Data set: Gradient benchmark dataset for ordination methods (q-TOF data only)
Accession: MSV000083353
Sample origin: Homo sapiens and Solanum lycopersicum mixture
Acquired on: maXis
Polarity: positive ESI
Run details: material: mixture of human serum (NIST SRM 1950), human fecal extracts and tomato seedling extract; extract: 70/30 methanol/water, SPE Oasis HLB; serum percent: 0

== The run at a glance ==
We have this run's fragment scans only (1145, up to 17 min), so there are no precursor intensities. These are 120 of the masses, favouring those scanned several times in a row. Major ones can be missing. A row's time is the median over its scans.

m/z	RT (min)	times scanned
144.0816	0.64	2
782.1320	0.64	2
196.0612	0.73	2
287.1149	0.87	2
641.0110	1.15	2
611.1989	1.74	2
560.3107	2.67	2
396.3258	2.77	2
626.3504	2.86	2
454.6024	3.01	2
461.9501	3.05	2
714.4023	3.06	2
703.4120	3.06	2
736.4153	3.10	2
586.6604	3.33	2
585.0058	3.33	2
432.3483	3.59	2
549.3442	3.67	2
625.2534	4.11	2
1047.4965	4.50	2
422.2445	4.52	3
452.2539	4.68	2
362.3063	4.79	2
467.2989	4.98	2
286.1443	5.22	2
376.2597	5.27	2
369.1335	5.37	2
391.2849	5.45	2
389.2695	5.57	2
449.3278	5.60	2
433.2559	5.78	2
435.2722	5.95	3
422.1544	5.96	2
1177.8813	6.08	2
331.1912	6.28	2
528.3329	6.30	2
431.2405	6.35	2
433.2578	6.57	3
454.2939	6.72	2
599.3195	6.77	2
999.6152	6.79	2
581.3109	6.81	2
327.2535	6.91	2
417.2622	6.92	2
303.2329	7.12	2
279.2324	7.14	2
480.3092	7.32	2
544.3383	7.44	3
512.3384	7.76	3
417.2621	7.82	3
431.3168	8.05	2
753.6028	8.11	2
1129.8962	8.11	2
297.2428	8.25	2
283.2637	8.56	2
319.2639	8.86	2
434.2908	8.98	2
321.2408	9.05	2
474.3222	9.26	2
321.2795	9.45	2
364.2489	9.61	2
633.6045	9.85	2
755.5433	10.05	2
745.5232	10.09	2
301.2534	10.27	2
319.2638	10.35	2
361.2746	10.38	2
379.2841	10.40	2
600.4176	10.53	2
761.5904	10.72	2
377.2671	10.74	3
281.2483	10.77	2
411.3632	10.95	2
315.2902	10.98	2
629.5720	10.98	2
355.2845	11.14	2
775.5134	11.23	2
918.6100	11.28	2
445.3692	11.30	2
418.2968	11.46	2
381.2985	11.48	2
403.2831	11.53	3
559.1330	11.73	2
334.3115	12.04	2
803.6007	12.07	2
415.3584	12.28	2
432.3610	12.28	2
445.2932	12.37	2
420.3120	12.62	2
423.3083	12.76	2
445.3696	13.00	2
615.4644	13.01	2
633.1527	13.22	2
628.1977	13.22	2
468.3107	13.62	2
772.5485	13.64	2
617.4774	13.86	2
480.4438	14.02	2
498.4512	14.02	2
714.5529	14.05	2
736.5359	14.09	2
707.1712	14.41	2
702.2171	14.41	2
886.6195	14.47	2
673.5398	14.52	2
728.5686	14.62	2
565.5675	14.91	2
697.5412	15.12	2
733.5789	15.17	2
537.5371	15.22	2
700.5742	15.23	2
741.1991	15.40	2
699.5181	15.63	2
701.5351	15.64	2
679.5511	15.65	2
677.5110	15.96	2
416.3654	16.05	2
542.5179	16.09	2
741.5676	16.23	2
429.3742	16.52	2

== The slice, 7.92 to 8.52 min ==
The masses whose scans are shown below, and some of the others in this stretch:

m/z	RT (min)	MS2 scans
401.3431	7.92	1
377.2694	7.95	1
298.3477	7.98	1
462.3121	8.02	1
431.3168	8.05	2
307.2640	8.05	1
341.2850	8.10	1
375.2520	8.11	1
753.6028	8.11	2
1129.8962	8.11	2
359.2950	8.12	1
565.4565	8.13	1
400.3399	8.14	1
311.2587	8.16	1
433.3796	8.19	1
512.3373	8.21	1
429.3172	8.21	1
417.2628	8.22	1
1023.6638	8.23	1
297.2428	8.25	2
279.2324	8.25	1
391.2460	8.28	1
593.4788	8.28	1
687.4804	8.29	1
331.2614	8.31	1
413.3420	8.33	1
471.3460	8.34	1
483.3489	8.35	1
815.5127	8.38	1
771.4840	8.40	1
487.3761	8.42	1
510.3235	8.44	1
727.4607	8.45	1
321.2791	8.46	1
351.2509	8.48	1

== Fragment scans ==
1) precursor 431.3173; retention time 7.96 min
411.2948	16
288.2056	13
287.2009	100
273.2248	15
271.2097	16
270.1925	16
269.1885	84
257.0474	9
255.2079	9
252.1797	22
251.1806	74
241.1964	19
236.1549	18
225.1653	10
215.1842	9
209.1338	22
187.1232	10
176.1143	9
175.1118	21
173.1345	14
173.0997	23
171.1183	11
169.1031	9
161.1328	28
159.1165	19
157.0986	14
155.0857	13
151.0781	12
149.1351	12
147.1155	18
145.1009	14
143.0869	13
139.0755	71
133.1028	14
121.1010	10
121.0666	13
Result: Composition C27H43O4+; not identified further. A better scan would help confirm this.

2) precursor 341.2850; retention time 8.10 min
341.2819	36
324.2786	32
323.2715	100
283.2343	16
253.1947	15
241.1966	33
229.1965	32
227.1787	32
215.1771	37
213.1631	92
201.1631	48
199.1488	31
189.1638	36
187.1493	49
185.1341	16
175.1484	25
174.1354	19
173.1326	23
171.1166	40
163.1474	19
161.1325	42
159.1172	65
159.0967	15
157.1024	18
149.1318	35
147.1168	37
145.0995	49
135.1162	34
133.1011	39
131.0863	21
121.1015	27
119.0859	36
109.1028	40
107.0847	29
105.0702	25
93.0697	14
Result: Ion C24H37O+, likely [M+H-2H2O]+ of C24H40O3; structure open. (p = 0.79). Class: Steroids and steroid derivatives.
Possible structures (probability): CC(CCC=O)C1CCC2C3C(O)CC4CCCCC4(C)C3CC(O)C12C as [M+H-2H2O]+ 6% | CC(CCC=O)C1CCC2C3CCC4CC(=O)CCC4(C)C3CCC12C as [M+H-H2O]+ 5% | Lithocholic acid, CC(CCC(=O)O)C1CCC2C3CCC4CC(O)CCC4(C)C3CCC12C as [M+H-2H2O]+ 4% | CC(CCC=O)C1CCC2C3CC(O)C4CC(O)CCC4(C)C3CCC12C as [M+H-2H2O]+ 3% | none of these 82%
Peak formulas, by exact mass: 93.0697: C7H9+ | 105.0702: C8H9+ | 107.0847: C8H11+ | 119.0859: C9H11+ | 121.1015: C9H13+ | 131.0863: C10H11+ | 133.1011: C10H13+ | 135.1162: C10H15+ | 147.1168: C11H15+ | 149.1318: C11H17+ | 159.1172: C12H15+ | 161.1325: C12H17+ | 163.1474: C12H19+ | 171.1166: C13H15+ | 173.1326: C13H17+ | 175.1484: C13H19+ | 189.1638: C14H21+ | 199.1488: C15H19+ | 201.1631: C15H21+ | 213.1631: C16H21+ | 227.1787: C17H23+ | 253.1947: C19H25+ loss of C5H12O | 341.2819: C24H37O+ (precursor)

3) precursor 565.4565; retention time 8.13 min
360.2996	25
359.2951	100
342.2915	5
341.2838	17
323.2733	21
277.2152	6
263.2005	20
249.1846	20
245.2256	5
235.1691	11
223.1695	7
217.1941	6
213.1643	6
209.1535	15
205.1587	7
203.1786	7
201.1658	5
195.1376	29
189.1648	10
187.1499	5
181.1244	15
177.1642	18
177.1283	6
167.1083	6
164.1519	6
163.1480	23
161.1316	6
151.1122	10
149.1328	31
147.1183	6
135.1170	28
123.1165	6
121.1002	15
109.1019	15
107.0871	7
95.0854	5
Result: Candidate ion formulas, none certain: C33H61N2O5+ 0.10. Fragments with one fitting formula: 163.1480 C12H19+, 151.1122 C10H15O+, 149.1328 C11H17+, 135.1170 C10H15+, 123.1165 C9H15+, 109.1019 C8H13+, 95.0854 C7H11+.

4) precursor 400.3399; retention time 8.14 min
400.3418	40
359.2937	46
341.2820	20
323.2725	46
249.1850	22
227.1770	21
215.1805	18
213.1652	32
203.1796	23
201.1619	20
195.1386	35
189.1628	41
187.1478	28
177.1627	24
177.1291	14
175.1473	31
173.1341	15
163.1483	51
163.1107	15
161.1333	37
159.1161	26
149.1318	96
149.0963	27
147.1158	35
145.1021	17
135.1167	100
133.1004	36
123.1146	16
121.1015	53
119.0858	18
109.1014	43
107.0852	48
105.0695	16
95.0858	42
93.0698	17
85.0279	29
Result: Fragments with one fitting formula: 163.1483 C12H19+, 149.0963 C10H13O+, 135.1167 C10H15+, 121.1015 C9H13+, 119.0858 C9H11+, 109.1014 C8H13+, 107.0852 C8H11+, 105.0695 C8H9+, 95.0858 C7H11+, 93.0698 C7H9+, 85.0279 C4H5O2+.

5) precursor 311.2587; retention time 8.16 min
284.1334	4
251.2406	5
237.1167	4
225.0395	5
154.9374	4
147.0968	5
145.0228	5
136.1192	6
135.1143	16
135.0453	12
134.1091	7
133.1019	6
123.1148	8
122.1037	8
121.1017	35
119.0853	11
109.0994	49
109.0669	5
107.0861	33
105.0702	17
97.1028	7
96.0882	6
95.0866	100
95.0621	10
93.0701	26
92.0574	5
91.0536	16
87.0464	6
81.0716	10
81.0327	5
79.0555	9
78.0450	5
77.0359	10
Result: Tentative composition C19H35O3+. This spectrum alone may not be enough to confirm it. (p = 0.80).
Peak formulas, by exact mass: 81.0327: C5H5O+ | 91.0536: C7H7+ | 93.0701: C7H9+ | 95.0866: C7H11+ | 105.0702: C8H9+ | 107.0861: C8H11+ | 119.0853: C9H11+ | 121.1017: C9H13+ | 133.1019: C10H13+

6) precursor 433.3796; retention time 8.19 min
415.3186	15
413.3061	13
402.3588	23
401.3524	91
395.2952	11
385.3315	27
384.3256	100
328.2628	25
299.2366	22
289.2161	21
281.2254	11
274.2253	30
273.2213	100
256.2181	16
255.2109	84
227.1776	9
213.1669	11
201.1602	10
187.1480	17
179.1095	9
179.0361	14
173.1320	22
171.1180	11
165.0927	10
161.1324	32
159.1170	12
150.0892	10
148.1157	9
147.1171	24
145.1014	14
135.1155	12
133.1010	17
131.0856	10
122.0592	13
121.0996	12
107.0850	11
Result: Tentative composition C27H49N2O2+. (p = 0.71).
Possible structures for C27H45NO2 [M+NH4]+ (probability): Tomatidine, CC1CCC2(NC1)OC1CC3C4CCC5CC(O)CCC5(C)C4CCC3(C)C1C2C 14% | none of these 86%
Peak formulas, by exact mass: 107.0850: C8H11+ | 122.0592: C7H8NO+ | 131.0856: C10H11+ | 133.1010: C10H13+ | 145.1014: C11H13+ | 147.1171: C11H15+ | 159.1170: C12H15+ | 161.1324: C12H17+ | 173.1320: C13H17+ | 187.1480: C14H19+ | 201.1602: C10H21N2O2+ | 256.2181: C19H28+• | 273.2213: C19H29O+ | 289.2161: C19H29O2+ | 384.3256: C26H42NO+ | 401.3524: C26H45N2O+ loss of CH4O

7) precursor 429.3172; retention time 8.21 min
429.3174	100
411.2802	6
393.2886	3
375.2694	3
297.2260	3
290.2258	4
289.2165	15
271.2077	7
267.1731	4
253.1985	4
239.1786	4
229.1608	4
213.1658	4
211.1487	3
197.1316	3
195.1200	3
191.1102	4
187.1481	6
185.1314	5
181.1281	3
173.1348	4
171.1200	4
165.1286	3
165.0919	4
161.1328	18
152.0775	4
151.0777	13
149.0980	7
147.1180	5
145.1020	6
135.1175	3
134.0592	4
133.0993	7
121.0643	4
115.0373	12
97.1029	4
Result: Fragments with one fitting formula: 161.1328 C12H17+, 135.1175 C10H15+.

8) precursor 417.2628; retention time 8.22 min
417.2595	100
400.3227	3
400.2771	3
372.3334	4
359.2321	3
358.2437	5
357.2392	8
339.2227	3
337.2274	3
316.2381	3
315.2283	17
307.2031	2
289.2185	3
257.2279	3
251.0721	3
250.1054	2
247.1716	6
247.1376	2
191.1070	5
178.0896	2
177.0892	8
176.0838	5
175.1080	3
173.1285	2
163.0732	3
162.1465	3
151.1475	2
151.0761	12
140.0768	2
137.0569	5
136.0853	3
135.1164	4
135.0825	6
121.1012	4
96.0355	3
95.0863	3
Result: Tentative composition C23H38NaO5+. A better scan would help confirm this.

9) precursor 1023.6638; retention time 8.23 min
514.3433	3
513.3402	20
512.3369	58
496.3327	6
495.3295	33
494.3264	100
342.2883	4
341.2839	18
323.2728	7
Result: Tentative composition C62H91N2O10+. (p = 0.90). Class: Steroids and steroid derivatives.
Peak formulas, by exact mass: 323.2728: C24H35+ | 341.2839: C24H37O+ | 494.3264: C31H44NO4+ | 512.3369: C31H46NO5+

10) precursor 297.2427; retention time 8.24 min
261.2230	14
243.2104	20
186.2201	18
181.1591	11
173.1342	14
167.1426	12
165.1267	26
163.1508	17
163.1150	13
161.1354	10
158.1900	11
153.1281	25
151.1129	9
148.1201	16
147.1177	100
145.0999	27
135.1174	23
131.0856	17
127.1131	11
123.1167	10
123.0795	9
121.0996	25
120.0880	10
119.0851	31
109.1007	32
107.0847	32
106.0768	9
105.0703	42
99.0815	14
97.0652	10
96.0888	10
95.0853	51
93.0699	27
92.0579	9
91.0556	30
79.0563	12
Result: Ion C18H33O3+, likely [M+H]+ of C18H32O3; structure open. (p = 0.78).
Peak formulas, by exact mass: 93.0699: C7H9+ | 95.0853: C7H11+ | 97.0652: C6H9O+ | 99.0815: C6H11O+ | 105.0703: C8H9+ | 107.0847: C8H11+ | 109.1007: C8H13+ | 119.0851: C9H11+ | 123.0795: C8H11O+ | 123.1167: C9H15+ | 131.0856: C10H11+ | 135.1174: C10H15+ | 147.1177: C11H15+ | 153.1281: C10H17O+ | 165.1267: C11H17O+ | 167.1426: C11H19O+ | 181.1591: C12H21O+ | 243.2104: C18H27+ loss of 3 H2O

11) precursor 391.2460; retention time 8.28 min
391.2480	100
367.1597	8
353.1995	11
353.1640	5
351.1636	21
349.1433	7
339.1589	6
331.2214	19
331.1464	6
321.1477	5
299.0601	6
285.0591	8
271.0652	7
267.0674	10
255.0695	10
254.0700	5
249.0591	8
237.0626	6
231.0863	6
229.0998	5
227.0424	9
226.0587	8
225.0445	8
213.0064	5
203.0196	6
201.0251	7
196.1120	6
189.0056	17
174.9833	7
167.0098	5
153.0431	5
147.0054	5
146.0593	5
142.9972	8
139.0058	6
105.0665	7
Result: Tentative composition C21H36NaO5+. A better scan would help confirm this.

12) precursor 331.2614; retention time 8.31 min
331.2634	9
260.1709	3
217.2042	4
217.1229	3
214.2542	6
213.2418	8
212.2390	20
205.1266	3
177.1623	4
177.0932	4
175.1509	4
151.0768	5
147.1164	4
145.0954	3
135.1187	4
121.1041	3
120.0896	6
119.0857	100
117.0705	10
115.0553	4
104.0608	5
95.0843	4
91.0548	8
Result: Fragments with one fitting formula: 119.0857 C9H11+, 117.0705 C9H9+, 91.0548 C7H7+.

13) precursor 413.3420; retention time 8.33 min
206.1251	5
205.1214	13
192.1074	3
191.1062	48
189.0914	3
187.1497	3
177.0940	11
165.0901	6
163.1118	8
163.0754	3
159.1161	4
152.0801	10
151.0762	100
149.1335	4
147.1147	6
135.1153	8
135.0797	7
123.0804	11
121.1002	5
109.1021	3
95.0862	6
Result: [M+H]+ of C28H44O2; a weak lead is CC(C)=CCCC(C)CCCC(C)=CCCC1(C)CCc2cc(O)c(C)c(C)c2O1 or something close to it. (p = 0.50). Class: Prenol lipids. A better scan would help confirm this.
Possible structures for C28H44O2 [M+H]+ (probability): CC(C)=CCCC(C)CCCC(C)=CCCC1(C)CCc2cc(O)c(C)c(C)c2O1 28% | CC(=CCCC1(C)CCc2c(C)c(O)cc(C)c2O1)CCC=C(C)CCCC(C)C 16% | C=CC(C(C)CCC=C(C)CCCC(C)C)C1(C)CCc2c(C)c(O)cc(C)c2O1 3% | none of these 53%
Peak formulas, by exact mass: 95.0862: C7H11+ | 123.0804: C8H11O+ | 135.0797: C9H11O+ | 149.1335: C11H17+ | 151.0762: C9H11O2+ | 163.1118: C11H15O+ | 191.1062: C12H15O2+

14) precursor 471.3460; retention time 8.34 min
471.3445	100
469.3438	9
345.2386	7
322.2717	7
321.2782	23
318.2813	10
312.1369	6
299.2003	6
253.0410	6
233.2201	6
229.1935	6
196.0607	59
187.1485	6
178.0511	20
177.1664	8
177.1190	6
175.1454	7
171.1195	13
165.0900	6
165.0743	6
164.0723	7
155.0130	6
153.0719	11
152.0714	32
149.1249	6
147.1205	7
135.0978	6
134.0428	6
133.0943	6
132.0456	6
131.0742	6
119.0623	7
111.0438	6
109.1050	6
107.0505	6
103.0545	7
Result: Tentative composition C30H47O4+. This spectrum alone may not be enough to confirm it. Much of the strong signal is not assigned to this ion.

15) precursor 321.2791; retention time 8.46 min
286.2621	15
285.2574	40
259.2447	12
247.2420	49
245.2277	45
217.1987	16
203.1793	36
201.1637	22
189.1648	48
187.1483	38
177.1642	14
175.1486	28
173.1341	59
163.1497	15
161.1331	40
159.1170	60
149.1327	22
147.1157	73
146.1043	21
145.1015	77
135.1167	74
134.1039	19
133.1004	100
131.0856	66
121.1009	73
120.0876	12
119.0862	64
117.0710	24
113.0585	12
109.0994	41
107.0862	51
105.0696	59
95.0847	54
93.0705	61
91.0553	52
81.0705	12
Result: Ion C21H37O2+, likely [M+H]+ of C21H36O2; structure open. (p = 0.73).
Possible structures for C21H36O2 [M+H]+ (probability): pregnanediol, CC(O)C1CCC2C3CCC4CC(O)CCC4(C)C3CCC12C 28% | bolasterone m, CC1CC2CC(O)CCC2(C)C2CCC3(C)C(CCC3(C)O)C12 5% | none of these 67%
Peak formulas, by exact mass: 81.0705: C6H9+ | 93.0705: C7H9+ | 95.0847: C7H11+ | 105.0696: C8H9+ | 107.0862: C8H11+ | 119.0862: C9H11+ | 121.1009: C9H13+ | 131.0856: C10H11+ | 133.1004: C10H13+ | 135.1167: C10H15+ | 145.1015: C11H13+ | 149.1327: C11H17+ | 159.1170: C12H15+ | 161.1331: C12H17+ | 175.1486: C13H19+ | 177.1642: C13H21+ | 189.1648: C14H21+ | 203.1793: C15H23+ | 247.2420: C18H31+ loss of C3H6O2 | 285.2574: C21H33+ loss of 2 H2O

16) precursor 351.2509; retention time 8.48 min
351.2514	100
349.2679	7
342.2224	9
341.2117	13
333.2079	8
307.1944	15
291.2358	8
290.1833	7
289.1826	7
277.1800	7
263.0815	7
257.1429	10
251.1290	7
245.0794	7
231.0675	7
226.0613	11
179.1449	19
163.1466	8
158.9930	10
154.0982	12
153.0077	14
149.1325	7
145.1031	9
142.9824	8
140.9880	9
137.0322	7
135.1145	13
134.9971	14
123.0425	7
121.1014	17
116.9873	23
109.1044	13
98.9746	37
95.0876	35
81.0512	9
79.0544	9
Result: Tentative composition C19H36NaO4+. Another ion of the same compound would help confirm this. Much of the strong signal is not assigned to this ion.

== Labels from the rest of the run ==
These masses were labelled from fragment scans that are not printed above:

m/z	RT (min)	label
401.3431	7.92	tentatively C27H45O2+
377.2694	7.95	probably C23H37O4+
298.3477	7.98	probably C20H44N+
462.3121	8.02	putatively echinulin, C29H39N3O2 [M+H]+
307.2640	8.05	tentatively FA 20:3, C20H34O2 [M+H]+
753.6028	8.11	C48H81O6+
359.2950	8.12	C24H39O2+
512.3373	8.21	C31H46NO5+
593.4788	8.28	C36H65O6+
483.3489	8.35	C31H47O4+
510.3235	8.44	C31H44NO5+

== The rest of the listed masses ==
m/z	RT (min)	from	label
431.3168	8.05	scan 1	probably C27H43O4+
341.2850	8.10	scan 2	probably C24H40O3 [M+H-2H2O]+
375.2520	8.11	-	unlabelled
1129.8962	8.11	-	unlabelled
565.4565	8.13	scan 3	unlabelled
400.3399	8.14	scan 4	unlabelled
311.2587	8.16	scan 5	tentatively C19H35O3+
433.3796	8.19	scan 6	tentatively C27H49N2O2+
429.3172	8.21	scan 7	unlabelled
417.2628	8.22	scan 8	tentatively C23H38NaO5+
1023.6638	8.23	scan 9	tentatively C62H91N2O10+
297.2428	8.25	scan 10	probably C18H32O3 [M+H]+
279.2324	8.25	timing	probably [M+H-H2O]+ of the molecule that gives 297.2428 (C18H32O3)
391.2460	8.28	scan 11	tentatively C21H36NaO5+
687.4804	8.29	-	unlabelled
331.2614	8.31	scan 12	unlabelled
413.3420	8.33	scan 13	tentatively CC(C)=CCCC(C)CCCC(C)=CCCC1(C)CCc2cc(O)c(C)c(C)c2O1 or an isomer, C28H44O2 [M+H]+
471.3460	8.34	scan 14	tentatively C30H47O4+ (the spectrum may be mixed)
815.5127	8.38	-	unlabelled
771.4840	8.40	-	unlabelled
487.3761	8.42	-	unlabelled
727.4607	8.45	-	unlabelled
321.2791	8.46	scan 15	probably C21H36O2 [M+H]+
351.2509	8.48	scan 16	tentatively C19H36NaO4+ (the spectrum may be mixed)

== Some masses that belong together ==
- At 8.25 min, 2 masses probably come from one molecule, C18H32O3: 297.2428 [M+H]+ and 279.2324 [M+H-H2O]+.